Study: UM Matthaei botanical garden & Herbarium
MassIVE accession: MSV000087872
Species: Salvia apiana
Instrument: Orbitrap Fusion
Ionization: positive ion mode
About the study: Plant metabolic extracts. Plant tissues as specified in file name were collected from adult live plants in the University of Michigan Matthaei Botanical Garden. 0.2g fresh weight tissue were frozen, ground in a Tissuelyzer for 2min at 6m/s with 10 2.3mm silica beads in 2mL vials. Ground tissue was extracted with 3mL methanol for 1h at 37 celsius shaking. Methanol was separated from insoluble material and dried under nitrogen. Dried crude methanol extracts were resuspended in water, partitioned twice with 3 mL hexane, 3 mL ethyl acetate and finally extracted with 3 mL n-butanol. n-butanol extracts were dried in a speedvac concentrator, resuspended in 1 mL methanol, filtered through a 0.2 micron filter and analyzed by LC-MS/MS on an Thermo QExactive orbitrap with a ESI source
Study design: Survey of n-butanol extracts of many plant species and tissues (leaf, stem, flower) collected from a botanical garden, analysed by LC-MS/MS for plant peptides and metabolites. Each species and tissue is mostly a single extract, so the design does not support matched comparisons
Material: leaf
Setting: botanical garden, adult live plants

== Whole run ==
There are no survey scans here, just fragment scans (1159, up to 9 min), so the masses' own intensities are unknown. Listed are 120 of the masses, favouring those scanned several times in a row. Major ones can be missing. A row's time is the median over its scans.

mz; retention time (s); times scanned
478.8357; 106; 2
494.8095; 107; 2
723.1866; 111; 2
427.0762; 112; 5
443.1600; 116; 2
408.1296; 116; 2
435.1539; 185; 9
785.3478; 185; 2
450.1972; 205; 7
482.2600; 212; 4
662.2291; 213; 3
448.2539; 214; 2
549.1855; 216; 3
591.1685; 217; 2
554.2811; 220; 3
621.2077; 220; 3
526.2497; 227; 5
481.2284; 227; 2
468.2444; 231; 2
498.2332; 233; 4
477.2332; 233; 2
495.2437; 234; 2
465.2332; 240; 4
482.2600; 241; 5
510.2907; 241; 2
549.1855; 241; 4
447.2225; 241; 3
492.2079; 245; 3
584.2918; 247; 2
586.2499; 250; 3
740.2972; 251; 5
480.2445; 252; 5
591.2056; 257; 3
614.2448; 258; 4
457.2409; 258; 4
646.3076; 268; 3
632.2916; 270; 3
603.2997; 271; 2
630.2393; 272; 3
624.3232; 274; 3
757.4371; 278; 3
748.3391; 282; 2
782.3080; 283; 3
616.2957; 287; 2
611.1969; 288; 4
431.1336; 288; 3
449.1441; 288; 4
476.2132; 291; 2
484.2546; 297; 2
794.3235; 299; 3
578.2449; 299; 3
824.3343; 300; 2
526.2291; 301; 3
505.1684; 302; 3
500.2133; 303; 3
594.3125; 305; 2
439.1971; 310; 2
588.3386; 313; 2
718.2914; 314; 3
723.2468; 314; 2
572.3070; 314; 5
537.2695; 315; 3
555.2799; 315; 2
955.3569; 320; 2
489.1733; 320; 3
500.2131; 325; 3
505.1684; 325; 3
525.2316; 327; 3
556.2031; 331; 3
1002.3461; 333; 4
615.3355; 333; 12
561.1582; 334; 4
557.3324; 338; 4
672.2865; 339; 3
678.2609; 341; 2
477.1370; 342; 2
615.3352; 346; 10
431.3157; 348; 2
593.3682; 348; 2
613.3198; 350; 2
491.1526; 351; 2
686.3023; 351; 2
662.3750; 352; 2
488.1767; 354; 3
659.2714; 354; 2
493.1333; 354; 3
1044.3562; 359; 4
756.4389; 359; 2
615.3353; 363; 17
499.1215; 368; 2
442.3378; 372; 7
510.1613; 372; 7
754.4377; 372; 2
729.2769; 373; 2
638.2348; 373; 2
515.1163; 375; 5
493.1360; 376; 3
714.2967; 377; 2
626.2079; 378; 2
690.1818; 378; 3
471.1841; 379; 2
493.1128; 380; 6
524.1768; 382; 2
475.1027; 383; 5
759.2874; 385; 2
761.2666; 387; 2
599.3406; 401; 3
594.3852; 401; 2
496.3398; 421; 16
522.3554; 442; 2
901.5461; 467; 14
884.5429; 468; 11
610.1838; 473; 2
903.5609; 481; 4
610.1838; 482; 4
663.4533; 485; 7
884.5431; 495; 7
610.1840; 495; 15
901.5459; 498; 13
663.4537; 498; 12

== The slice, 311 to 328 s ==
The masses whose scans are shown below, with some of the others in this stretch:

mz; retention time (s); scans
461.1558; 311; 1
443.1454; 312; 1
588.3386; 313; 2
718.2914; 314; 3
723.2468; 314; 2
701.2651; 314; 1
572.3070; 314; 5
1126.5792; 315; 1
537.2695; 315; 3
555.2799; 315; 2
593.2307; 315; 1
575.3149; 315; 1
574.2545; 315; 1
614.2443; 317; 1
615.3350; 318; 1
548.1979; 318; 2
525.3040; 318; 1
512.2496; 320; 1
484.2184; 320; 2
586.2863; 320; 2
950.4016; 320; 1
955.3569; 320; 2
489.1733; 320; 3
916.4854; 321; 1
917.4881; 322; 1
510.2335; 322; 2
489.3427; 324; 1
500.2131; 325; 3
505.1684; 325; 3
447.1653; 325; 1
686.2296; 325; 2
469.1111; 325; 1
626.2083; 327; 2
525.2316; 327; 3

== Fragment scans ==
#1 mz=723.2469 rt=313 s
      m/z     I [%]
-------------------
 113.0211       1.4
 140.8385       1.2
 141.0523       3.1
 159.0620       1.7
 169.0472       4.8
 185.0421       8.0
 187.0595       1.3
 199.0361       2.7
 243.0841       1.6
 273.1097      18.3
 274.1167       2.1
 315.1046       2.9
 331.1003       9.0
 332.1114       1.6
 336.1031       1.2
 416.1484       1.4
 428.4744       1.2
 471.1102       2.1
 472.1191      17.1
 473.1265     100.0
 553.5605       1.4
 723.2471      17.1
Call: C32H44NaO17+; most likely C32H44O17 as [M+Na]+. No structure assigned. (p = 0.85).
Assigned peaks:
  m/z 723.2471 C32H44NaO17+ (precursor)
  m/z 473.1265 C18H26NaO13+
  m/z 331.1003 C12H20NaO9+
  m/z 273.1097 C14H18NaO4+
  m/z 185.0421 C6H10NaO5+
  m/z 169.0472 C6H10NaO4+

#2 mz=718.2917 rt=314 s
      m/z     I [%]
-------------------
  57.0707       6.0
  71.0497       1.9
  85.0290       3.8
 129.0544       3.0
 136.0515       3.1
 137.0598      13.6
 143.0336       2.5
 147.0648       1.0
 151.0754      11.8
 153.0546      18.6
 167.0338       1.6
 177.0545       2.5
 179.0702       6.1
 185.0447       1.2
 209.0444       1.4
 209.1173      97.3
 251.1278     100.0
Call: Elutes with scan 1, and together they fit one molecule, C32H44O17, as [M+Na]+ there and [M+NH4]+ here. That would make the ion C32H48NO17+.
Assigned peaks:
  m/z 251.1278 C14H19O4+
  m/z 209.1173 C12H17O3+
  m/z 179.0702 C10H11O3+
  m/z 153.0546 C8H9O3+
  m/z 151.0754 C9H11O2+
  m/z 137.0598 C8H9O2+
  m/z 57.0707 C4H9+

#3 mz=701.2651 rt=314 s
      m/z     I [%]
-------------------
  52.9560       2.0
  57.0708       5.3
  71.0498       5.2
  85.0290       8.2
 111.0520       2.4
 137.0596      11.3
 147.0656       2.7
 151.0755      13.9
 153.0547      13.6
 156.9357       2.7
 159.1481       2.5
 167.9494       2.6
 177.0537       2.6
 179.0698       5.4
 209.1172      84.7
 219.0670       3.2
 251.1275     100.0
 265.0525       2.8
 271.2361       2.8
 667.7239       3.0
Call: Comes out with scan 1, and the two masses fit one molecule, C32H44O17, as [M+Na]+ there and [M+H]+ here. So this ion is probably C32H45O17+.
Assigned peaks:
  m/z 251.1275 C14H19O4+
  m/z 209.1172 C12H17O3+
  m/z 179.0698 C10H11O3+
  m/z 153.0547 C8H9O3+
  m/z 151.0755 C9H11O2+
  m/z 137.0596 C8H9O2+
  m/z 85.0290 C4H5O2+
  m/z 71.0498 C4H7O+
  m/z 57.0708 C4H9+

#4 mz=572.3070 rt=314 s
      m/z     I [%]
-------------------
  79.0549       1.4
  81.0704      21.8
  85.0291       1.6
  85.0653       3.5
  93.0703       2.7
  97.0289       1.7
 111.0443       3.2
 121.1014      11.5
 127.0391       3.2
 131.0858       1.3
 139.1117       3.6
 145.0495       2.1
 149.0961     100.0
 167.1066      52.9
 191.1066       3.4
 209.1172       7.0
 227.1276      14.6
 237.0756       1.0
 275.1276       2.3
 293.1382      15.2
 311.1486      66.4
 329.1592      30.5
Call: C28H46NO11+; most likely C28H42O11 as [M+NH4]+. No structure assigned. (p = 0.99).
Assigned peaks:
  m/z 329.1592 C16H25O7+
  m/z 311.1486 C16H23O6+
  m/z 293.1382 C16H21O5+
  m/z 227.1276 C12H19O4+
  m/z 209.1172 C12H17O3+
  m/z 167.1066 C10H15O2+
  m/z 149.0961 C10H13O+
  m/z 121.1014 C9H13+
  m/z 81.0704 C6H9+
Structure candidates for C28H42O11 [M+NH4]+, most likely first:
  CC(C)(O)C1CC=C(C(=O)OCC2OC(OCCC=CCC3C(=O)CCC3CC(=O)O)C(O)C(O)C2O)CC1 44%
  none of these 56%

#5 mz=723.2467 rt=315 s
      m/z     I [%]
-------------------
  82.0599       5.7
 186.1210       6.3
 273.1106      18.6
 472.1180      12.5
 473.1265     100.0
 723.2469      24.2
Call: C32H44NaO17+; most likely C32H44O17 as [M+Na]+. No structure assigned. A better scan would help confirm this. (p = 0.80).
Assigned peaks:
  m/z 723.2469 C32H44NaO17+ (precursor)
  m/z 473.1265 C18H26NaO13+
  m/z 472.1180 C18H25NaO13+•
  m/z 273.1106 C14H18NaO4+

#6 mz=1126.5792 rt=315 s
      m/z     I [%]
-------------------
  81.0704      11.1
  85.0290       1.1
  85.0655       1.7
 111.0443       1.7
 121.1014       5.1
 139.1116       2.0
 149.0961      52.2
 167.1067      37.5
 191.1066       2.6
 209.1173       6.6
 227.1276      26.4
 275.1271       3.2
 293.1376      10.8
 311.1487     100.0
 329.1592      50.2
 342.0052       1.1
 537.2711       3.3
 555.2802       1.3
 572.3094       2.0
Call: Elutes with scan 4, and together they fit one molecule, C28H42O11, as [M+NH4]+ there and [2M+NH4]+ here. So this ion is probably C56H88NO22+.
Assigned peaks:
  m/z 329.1592 C16H25O7+
  m/z 311.1487 C16H23O6+
  m/z 293.1376 C16H21O5+
  m/z 227.1276 C12H19O4+
  m/z 209.1173 C12H17O3+
  m/z 167.1067 C10H15O2+
  m/z 149.0961 C10H13O+
  m/z 121.1014 C9H13+
  m/z 81.0704 C6H9+

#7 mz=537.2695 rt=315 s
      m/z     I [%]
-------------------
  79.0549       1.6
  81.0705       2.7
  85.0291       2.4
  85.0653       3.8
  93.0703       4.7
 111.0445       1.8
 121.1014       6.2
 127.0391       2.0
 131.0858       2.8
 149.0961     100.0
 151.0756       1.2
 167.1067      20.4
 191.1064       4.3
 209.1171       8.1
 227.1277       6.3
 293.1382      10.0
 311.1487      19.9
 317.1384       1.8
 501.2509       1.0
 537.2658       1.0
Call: Appears at about the same time as scan 4, and the two masses fit one molecule, C28H42O11, as [M+NH4]+ there and [M+H-H2O]+ here. So this ion is probably C28H41O10+.
Assigned peaks:
  m/z 537.2658 C28H41O10+ (precursor)
  m/z 311.1487 C16H23O6+
  m/z 293.1382 C16H21O5+
  m/z 227.1277 C12H19O4+
  m/z 209.1171 C12H17O3+
  m/z 191.1064 C12H15O2+
  m/z 167.1067 C10H15O2+
  m/z 149.0961 C10H13O+
  m/z 121.1014 C9H13+
  m/z 93.0703 C7H9+

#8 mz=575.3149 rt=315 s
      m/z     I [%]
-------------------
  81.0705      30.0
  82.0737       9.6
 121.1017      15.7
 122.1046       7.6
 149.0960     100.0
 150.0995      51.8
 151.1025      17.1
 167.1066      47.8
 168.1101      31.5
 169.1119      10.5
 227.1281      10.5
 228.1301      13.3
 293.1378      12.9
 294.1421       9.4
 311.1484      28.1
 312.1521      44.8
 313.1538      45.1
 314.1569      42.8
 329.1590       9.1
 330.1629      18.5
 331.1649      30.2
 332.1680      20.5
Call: Small ions: 121.1017 C9H13+, 81.0705 C6H9+. Formula: undetermined. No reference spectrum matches.

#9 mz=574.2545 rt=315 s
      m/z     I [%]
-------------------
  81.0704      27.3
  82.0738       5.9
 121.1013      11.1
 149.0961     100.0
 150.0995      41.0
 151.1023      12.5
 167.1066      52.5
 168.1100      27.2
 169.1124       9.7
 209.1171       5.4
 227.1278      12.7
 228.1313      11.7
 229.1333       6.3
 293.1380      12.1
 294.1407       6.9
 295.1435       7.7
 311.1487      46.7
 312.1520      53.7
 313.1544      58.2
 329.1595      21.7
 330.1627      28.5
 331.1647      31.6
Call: Best ion formula, uncertain: C32H36N3O7+. This ion alone may not settle the call. (p = 0.51).
Assigned peaks:
  m/z 331.1647 C18H23N2O4+
  m/z 330.1627 C23H22O2+•
  m/z 329.1595 C16H25O7+
  m/z 313.1544 C18H21N2O3+
  m/z 312.1520 C23H20O+•
  m/z 311.1487 C16H23O6+
  m/z 295.1435 C18H19N2O2+
  m/z 293.1380 C16H21O5+
  m/z 229.1333 C14H17N2O+
  m/z 227.1278 C12H19O4+
  m/z 209.1171 C12H17O3+
  m/z 167.1066 C10H15O2+
  m/z 149.0961 C10H13O+
  m/z 121.1013 C9H13+
  m/z 81.0704 C6H9+

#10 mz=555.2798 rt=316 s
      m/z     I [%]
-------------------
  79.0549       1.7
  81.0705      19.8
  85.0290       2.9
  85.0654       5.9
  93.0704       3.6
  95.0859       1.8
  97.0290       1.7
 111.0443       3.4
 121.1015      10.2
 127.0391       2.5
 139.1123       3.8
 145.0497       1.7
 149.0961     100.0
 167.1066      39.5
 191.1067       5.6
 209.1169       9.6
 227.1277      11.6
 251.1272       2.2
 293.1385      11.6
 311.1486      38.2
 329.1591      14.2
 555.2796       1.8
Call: Appears at about the same time as scan 4, and together they fit one molecule, C28H42O11, as [M+NH4]+ there and [M+H]+ here. So this ion is probably C28H43O11+.
Assigned peaks:
  m/z 555.2796 C28H43O11+ (precursor)
  m/z 329.1591 C16H25O7+
  m/z 311.1486 C16H23O6+
  m/z 293.1385 C16H21O5+
  m/z 227.1277 C12H19O4+
  m/z 209.1169 C12H17O3+
  m/z 191.1067 C12H15O2+
  m/z 167.1066 C10H15O2+
  m/z 149.0961 C10H13O+
  m/z 121.1015 C9H13+
  m/z 85.0654 C5H9O+
  m/z 81.0705 C6H9+

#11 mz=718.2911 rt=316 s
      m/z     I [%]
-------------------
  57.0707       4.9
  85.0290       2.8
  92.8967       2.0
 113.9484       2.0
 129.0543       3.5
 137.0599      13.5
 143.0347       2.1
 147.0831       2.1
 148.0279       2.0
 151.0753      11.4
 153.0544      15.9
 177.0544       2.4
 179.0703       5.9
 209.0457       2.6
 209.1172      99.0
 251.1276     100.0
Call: Comes out with scan 1, and the two masses fit one molecule, C32H44O17, as [M+Na]+ there and [M+NH4]+ here. The ion is then C32H48NO17+.
Assigned peaks:
  m/z 251.1276 C14H19O4+
  m/z 209.1172 C12H17O3+
  m/z 179.0703 C10H11O3+
  m/z 153.0544 C8H9O3+
  m/z 151.0753 C9H11O2+
  m/z 137.0599 C8H9O2+
  m/z 57.0707 C4H9+

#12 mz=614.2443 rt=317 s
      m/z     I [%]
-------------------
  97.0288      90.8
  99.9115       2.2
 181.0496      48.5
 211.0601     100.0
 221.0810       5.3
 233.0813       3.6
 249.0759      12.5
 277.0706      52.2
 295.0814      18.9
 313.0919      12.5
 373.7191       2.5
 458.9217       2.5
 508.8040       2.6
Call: C28H40NO14+; most likely C28H36O14 as [M+NH4]+. No structure assigned. (p = 0.99).
Assigned peaks:
  m/z 313.0919 C14H17O8+
  m/z 295.0814 C14H15O7+
  m/z 277.0706 C14H13O6+
  m/z 249.0759 C13H13O5+
  m/z 221.0810 C12H13O4+
  m/z 211.0601 C10H11O5+
  m/z 181.0496 C9H9O4+
  m/z 97.0288 C5H5O2+

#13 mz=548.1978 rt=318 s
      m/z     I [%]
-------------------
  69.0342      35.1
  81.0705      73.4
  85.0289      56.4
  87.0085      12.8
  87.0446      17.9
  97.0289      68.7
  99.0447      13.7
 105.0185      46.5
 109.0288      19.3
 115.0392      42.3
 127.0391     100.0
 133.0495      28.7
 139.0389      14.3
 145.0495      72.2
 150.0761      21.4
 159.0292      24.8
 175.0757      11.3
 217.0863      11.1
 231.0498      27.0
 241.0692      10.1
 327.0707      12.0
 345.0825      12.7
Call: Ion formula C23H34NO14+; adduct and structure open. (p = 0.99).
Assigned peaks:
  m/z 345.0825 C14H17O10+
  m/z 327.0707 C14H15O9+
  m/z 231.0498 C9H11O7+
  m/z 217.0863 C13H13O3+
  m/z 175.0757 C11H11O2+
  m/z 159.0292 C6H7O5+
  m/z 150.0761 C5H12NO4+
  m/z 145.0495 C6H9O4+
  m/z 139.0389 C7H7O3+
  m/z 133.0495 C5H9O4+
  m/z 127.0391 C6H7O3+
  m/z 115.0392 C5H7O3+
  m/z 109.0288 C6H5O2+
  m/z 105.0185 C3H5O4+
  m/z 99.0447 C5H7O2+
  m/z 97.0289 C5H5O2+
  m/z 87.0446 C4H7O2+
  m/z 87.0085 C3H3O3+
  m/z 85.0289 C4H5O2+
  m/z 81.0705 C6H9+
  m/z 69.0342 C4H5O+

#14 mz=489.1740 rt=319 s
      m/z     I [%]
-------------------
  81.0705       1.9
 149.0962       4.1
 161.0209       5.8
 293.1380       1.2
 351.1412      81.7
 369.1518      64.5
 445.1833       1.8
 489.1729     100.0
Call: C23H30NaO10+; most likely C23H30O10 as [M+Na]+. No structure assigned. (p = 0.99).
Assigned peaks:
  m/z 489.1729 C23H30NaO10+ (precursor)
  m/z 369.1518 C16H26NaO8+ loss of C7H4O2
  m/z 351.1412 C16H24NaO7+ loss of C7H6O3
  m/z 161.0209 C7H6NaO3+
  m/z 149.0962 C10H13O+

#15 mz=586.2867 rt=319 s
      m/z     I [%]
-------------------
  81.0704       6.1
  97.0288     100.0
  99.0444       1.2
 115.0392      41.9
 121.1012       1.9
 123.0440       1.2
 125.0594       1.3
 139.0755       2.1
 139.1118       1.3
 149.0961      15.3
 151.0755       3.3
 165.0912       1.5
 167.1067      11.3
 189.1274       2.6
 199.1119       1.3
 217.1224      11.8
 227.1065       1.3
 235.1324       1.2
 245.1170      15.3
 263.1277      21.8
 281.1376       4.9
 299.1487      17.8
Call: C28H44NO12+; most likely C28H40O12 as [M+NH4]+. No structure assigned. (p = 0.96).
Assigned peaks:
  m/z 299.1487 C15H23O6+
  m/z 281.1376 C15H21O5+
  m/z 263.1277 C15H19O4+
  m/z 245.1170 C15H17O3+
  m/z 217.1224 C14H17O2+
  m/z 167.1067 C10H15O2+
  m/z 149.0961 C10H13O+
  m/z 115.0392 C5H7O3+
  m/z 97.0288 C5H5O2+
  m/z 81.0704 C6H9+

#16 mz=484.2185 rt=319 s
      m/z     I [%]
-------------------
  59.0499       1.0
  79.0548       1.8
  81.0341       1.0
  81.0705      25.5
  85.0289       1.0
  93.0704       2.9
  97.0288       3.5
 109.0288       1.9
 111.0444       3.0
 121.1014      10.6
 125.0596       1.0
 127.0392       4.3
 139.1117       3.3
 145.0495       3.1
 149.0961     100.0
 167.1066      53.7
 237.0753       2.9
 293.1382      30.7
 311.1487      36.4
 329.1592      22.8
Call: Elutes with scan 14, and the two masses fit one molecule, C23H30O10, as [M+Na]+ there and [M+NH4]+ here. The ion is then C23H34NO10+.
Assigned peaks:
  m/z 329.1592 C16H25O7+ loss of C7H9NO3
  m/z 311.1487 C16H23O6+ loss of C7H11NO4
  m/z 293.1382 C16H21O5+ loss of C7H13NO5
  m/z 167.1066 C10H15O2+
  m/z 149.0961 C10H13O+
  m/z 127.0392 C6H7O3+
  m/z 121.1014 C9H13+
  m/z 81.0705 C6H9+

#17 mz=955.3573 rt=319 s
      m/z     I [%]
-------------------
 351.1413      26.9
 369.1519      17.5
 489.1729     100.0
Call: Appears at about the same time as scan 14, and the two masses fit one molecule, C23H30O10, as [M+Na]+ there and [2M+Na]+ here. The ion is then C46H60NaO20+.
Assigned peaks:
  m/z 489.1729 C23H30NaO10+
  m/z 369.1519 C16H26NaO8+
  m/z 351.1413 C16H24NaO7+

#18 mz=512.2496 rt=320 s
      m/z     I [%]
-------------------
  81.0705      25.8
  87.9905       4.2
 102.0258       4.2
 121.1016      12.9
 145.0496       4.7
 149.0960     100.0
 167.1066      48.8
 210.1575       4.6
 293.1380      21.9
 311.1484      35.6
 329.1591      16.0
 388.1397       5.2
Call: C25H38NO10+; most likely C25H34O10 as [M+NH4]+. No structure assigned. (p = 0.97).
Assigned peaks:
  m/z 329.1591 C16H25O7+ loss of C9H13NO3
  m/z 311.1484 C16H23O6+
  m/z 293.1380 C16H21O5+
  m/z 167.1066 C10H15O2+
  m/z 149.0960 C10H13O+
  m/z 145.0496 C6H9O4+
  m/z 121.1016 C9H13+
  m/z 81.0705 C6H9+

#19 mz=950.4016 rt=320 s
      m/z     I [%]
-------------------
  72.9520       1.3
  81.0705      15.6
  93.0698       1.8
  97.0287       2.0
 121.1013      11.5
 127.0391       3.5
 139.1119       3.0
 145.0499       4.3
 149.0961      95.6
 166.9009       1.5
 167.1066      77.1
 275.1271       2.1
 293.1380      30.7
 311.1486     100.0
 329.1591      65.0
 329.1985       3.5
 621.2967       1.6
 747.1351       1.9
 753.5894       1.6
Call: C46H64NO20+; most likely C23H30O10 as [2M+NH4]+. No structure assigned. This ion alone may not settle the call. (p = 0.91).
Assigned peaks:
  m/z 329.1591 C16H25O7+
  m/z 311.1486 C16H23O6+
  m/z 293.1380 C16H21O5+
  m/z 167.1066 C10H15O2+
  m/z 149.0961 C10H13O+
  m/z 145.0499 C6H9O4+
  m/z 121.1013 C9H13+
  m/z 81.0705 C6H9+

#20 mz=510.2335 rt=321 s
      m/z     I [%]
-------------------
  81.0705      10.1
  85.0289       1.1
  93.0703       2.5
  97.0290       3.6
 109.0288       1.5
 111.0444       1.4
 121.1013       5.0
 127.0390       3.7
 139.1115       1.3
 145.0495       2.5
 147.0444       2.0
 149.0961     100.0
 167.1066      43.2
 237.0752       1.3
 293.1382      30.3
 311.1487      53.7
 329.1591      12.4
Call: C25H36NO10+; most likely C25H32O10 as [M+NH4]+. No structure assigned. (p = 0.99).
Assigned peaks:
  m/z 329.1591 C16H25O7+ loss of C9H11NO3
  m/z 311.1487 C16H23O6+ loss of C9H13NO4
  m/z 293.1382 C16H21O5+
  m/z 167.1066 C10H15O2+
  m/z 149.0961 C10H13O+
  m/z 121.1013 C9H13+
  m/z 81.0705 C6H9+
Structure candidates for C25H32O10 [M+NH4]+, most likely first:
  CC(C)(O)C1CC=C(C(=O)OCC2OC(Oc3ccc(C=CC(=O)O)cc3)C(O)C(O)C2O)CC1 (in silico) 14%
  none of these 86%

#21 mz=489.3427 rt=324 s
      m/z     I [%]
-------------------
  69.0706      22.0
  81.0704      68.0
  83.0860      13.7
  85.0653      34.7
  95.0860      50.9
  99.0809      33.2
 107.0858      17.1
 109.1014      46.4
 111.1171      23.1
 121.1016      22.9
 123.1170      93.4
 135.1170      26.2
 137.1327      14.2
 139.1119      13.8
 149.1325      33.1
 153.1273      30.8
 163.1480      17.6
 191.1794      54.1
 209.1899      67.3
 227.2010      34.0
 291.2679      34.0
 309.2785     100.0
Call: C26H49O8+; most likely C26H48O8 as [M+H]+. No structure assigned. (p = 0.72).
Assigned peaks:
  m/z 309.2785 C20H37O2+ loss of C6H12O6
  m/z 291.2679 C20H35O+ loss of C6H14O7
  m/z 227.2010 C14H27O2+
  m/z 209.1899 C14H25O+
  m/z 191.1794 C14H23+
  m/z 163.1480 C12H19+
  m/z 153.1273 C10H17O+
  m/z 149.1325 C11H17+
  m/z 139.1119 C9H15O+
  m/z 137.1327 C10H17+
  m/z 135.1170 C10H15+
  m/z 123.1170 C9H15+
  m/z 121.1016 C9H13+
  m/z 111.1171 C8H15+
  m/z 109.1014 C8H13+
  m/z 107.0858 C8H11+
  m/z 99.0809 C6H11O+
  m/z 95.0860 C7H11+
  m/z 85.0653 C5H9O+
  m/z 83.0860 C6H11+
  m/z 81.0704 C6H9+
  m/z 69.0706 C5H9+

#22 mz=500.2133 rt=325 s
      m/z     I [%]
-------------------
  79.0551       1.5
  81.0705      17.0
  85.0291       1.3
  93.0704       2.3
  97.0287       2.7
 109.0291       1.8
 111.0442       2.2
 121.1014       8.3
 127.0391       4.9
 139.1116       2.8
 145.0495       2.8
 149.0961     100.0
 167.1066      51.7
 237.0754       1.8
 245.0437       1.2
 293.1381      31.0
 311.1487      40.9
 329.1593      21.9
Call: C23H34NO11+; most likely C23H30O11 as [M+NH4]+. No structure assigned. (p = 1.00).
Assigned peaks:
  m/z 329.1593 C16H25O7+ loss of C7H9NO4
  m/z 311.1487 C16H23O6+ loss of C7H11NO5
  m/z 293.1381 C16H21O5+
  m/z 167.1066 C10H15O2+
  m/z 149.0961 C10H13O+
  m/z 127.0391 C6H7O3+
  m/z 121.1014 C9H13+
  m/z 81.0705 C6H9+

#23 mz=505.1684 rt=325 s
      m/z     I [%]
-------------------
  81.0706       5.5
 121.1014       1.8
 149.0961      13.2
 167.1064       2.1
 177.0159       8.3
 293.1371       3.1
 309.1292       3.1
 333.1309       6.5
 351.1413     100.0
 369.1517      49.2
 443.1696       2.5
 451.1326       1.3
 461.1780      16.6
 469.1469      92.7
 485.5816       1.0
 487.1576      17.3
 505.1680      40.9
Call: Comes out with scan 22, and together they fit one molecule, C23H30O11, as [M+NH4]+ there and [M+Na]+ here. So this ion is probably C23H30NaO11+.
Assigned peaks:
  m/z 505.1680 C23H30NaO11+ (precursor)
  m/z 487.1576 C23H28NaO10+ loss of H2O
  m/z 461.1780 C22H30NaO9+ loss of CO2
  m/z 369.1517 C16H26NaO8+ loss of C7H4O3
  m/z 351.1413 C16H24NaO7+ loss of C7H6O4
  m/z 333.1309 C16H22NaO6+ loss of C7H8O5
  m/z 177.0159 C7H6NaO4+
  m/z 149.0961 C10H13O+
  m/z 81.0706 C6H9+
Structure candidates for C23H30O11 [M+Na]+, most likely first:
  CC(C)(O)C1CC=C(C(=O)OCC2OC(Oc3ccc(O)c(C(=O)O)c3)C(O)C(O)C2O)CC1 (in silico) 12%
  CC(C)(O)C1CC=C(C(=O)OCC2OC(Oc3ccc(C(=O)O)c(O)c3)C(O)C(O)C2O)CC1 (in silico) 5%
  none of these 83%

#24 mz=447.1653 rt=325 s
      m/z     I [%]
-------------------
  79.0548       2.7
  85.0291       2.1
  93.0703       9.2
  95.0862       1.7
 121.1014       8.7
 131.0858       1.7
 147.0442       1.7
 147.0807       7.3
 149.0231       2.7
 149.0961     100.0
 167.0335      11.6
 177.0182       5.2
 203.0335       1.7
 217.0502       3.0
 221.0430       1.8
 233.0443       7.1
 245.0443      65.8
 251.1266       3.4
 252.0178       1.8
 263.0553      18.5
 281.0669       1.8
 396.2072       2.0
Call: Best ion formula, uncertain: C23H27O9+. (p = 0.59).
Assigned peaks:
  m/z 263.0553 C13H11O6+ loss of C10H16O3
  m/z 245.0443 C13H9O5+
  m/z 233.0443 C12H9O5+
  m/z 177.0182 C9H5O4+
  m/z 167.0335 C8H7O4+
  m/z 149.0961 C10H13O+
  m/z 147.0807 C10H11O+
  m/z 121.1014 C9H13+
  m/z 93.0703 C7H9+

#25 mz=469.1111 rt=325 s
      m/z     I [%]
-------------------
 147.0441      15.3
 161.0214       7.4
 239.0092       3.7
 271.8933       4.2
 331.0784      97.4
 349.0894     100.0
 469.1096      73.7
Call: C22H22NaO10+; most likely C22H22O10 as [M+Na]+. No structure assigned. (p = 1.00).
Assigned peaks:
  m/z 469.1096 C22H22NaO10+ (precursor)
  m/z 349.0894 C15H18NaO8+ loss of C7H4O2
  m/z 331.0784 C15H16NaO7+ loss of C7H6O3
  m/z 161.0214 C7H6NaO3+
  m/z 147.0441 C9H7O2+
Structure candidates for C22H22O10 [M+Na]+, most likely first:
  O=C(C=Cc1ccc(O)cc1)OCC1OC(OC(=O)c2ccc(O)cc2)C(O)C(O)C1O 13%
  O=C(C=Cc1ccc(O)cc1)OCC1OC(Oc2ccccc2C(=O)O)C(O)C(O)C1O (in silico) 3%
  none of these 84%

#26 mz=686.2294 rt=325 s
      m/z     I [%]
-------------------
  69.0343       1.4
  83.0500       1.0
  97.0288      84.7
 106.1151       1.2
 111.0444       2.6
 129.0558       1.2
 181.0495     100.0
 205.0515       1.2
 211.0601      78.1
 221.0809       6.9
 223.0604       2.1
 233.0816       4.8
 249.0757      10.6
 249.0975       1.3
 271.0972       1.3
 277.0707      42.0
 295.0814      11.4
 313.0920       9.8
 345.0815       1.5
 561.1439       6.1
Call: C30H40NO17+; most likely C30H36O17 as [M+NH4]+. No structure assigned. (p = 0.96). Likely class: Tannins.
Assigned peaks:
  m/z 561.1439 C23H29O16+ loss of C7H11NO
  m/z 313.0920 C14H17O8+
  m/z 295.0814 C14H15O7+
  m/z 277.0707 C14H13O6+
  m/z 249.0757 C13H13O5+
  m/z 233.0816 C13H13O4+
  m/z 221.0809 C12H13O4+
  m/z 211.0601 C10H11O5+
  m/z 181.0495 C9H9O4+
  m/z 97.0288 C5H5O2+

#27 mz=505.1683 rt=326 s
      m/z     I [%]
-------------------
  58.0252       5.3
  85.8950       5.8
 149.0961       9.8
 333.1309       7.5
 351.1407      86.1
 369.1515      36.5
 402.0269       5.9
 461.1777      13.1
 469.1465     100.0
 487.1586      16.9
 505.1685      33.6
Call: Comes out with scan 22, and the two masses fit one molecule, C23H30O11, as [M+NH4]+ there and [M+Na]+ here. The ion is then C23H30NaO11+.
Assigned peaks:
  m/z 505.1685 C23H30NaO11+ (precursor)
  m/z 487.1586 C23H28NaO10+ loss of H2O
  m/z 461.1777 C22H30NaO9+ loss of CO2
  m/z 369.1515 C16H26NaO8+ loss of C7H4O3
  m/z 351.1407 C16H24NaO7+ loss of C7H6O4
  m/z 333.1309 C16H22NaO6+ loss of C7H8O5
  m/z 149.0961 C10H13O+
Structure candidates for C23H30O11 [M+Na]+, most likely first:
  CC(C)(O)C1CC=C(C(=O)OCC2OC(Oc3ccc(O)c(C(=O)O)c3)C(O)C(O)C2O)CC1 (in silico) 12%
  CC(C)(O)C1CC=C(C(=O)OCC2OC(Oc3ccc(C(=O)O)c(O)c3)C(O)C(O)C2O)CC1 (in silico) 5%
  none of these 83%

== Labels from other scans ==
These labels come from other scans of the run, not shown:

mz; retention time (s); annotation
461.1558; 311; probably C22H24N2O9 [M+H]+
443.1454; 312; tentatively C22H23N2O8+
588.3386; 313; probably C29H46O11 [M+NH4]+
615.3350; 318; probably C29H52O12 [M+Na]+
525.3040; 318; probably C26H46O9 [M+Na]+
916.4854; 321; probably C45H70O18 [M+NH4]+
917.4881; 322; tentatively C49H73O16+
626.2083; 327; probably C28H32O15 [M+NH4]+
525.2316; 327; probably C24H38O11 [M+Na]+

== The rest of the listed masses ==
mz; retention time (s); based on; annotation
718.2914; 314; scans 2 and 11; probably C32H44O17 [M+NH4]+
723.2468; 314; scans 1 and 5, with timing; probably [M+Na]+ of the molecule that gives 718.2914 (C32H44O17)
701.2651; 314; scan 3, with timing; probably [M+H]+ of the molecule that gives 718.2914 (C32H44O17)
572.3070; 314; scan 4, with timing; probably [M+NH4]+ of the molecule that gives 555.2799 (C28H42O11)
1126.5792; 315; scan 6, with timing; probably [2M+NH4]+ of the molecule that gives 555.2799 (C28H42O11)
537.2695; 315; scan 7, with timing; probably [M+H-H2O]+ of the molecule that gives 555.2799 (C28H42O11)
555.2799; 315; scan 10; probably C28H42O11 [M+H]+
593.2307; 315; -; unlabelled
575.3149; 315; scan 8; unlabelled
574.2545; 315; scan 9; tentatively C32H36N3O7+
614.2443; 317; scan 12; probably C28H36O14 [M+NH4]+
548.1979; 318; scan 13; C23H34NO14+
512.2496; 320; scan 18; probably C25H34O10 [M+NH4]+
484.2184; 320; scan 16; probably C23H30O10 [M+NH4]+
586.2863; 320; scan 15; probably C28H40O12 [M+NH4]+
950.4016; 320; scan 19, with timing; probably [2M+NH4]+ of the molecule that gives 484.2184 (C23H30O10)
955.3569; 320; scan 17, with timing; probably [2M+Na]+ of the molecule that gives 484.2184 (C23H30O10)
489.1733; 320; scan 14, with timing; probably [M+Na]+ of the molecule that gives 484.2184 (C23H30O10)
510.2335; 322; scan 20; probably C25H32O10 [M+NH4]+
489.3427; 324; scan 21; probably C26H48O8 [M+H]+
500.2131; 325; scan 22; probably C23H30O11 [M+NH4]+
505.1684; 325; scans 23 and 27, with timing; probably [M+Na]+ of the molecule that gives 500.2131 (C23H30O11)
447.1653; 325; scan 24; tentatively C23H27O9+
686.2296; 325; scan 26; probably C30H36O17 [M+NH4]+
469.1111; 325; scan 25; probably C22H22O10 [M+Na]+

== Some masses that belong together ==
- At 314 s, 3 masses probably come from one molecule, C32H44O17: 718.2914 [M+NH4]+, 701.2651 [M+H]+ and 723.2468 [M+Na]+.
- At 315 s, 4 masses probably come from one molecule, C28H42O11: 555.2799 [M+H]+, 572.3070 [M+NH4]+, 537.2695 [M+H-H2O]+ and 1126.5792 [2M+NH4]+.
- At 320 s, 4 masses probably come from one molecule, C23H30O10: 484.2184 [M+NH4]+, 489.1733 [M+Na]+, 955.3569 [2M+Na]+ and 950.4016 [2M+NH4]+.
- At 325 s, 2 masses probably come from one molecule, C23H30O11: 500.2131 [M+NH4]+ and 505.1684 [M+Na]+.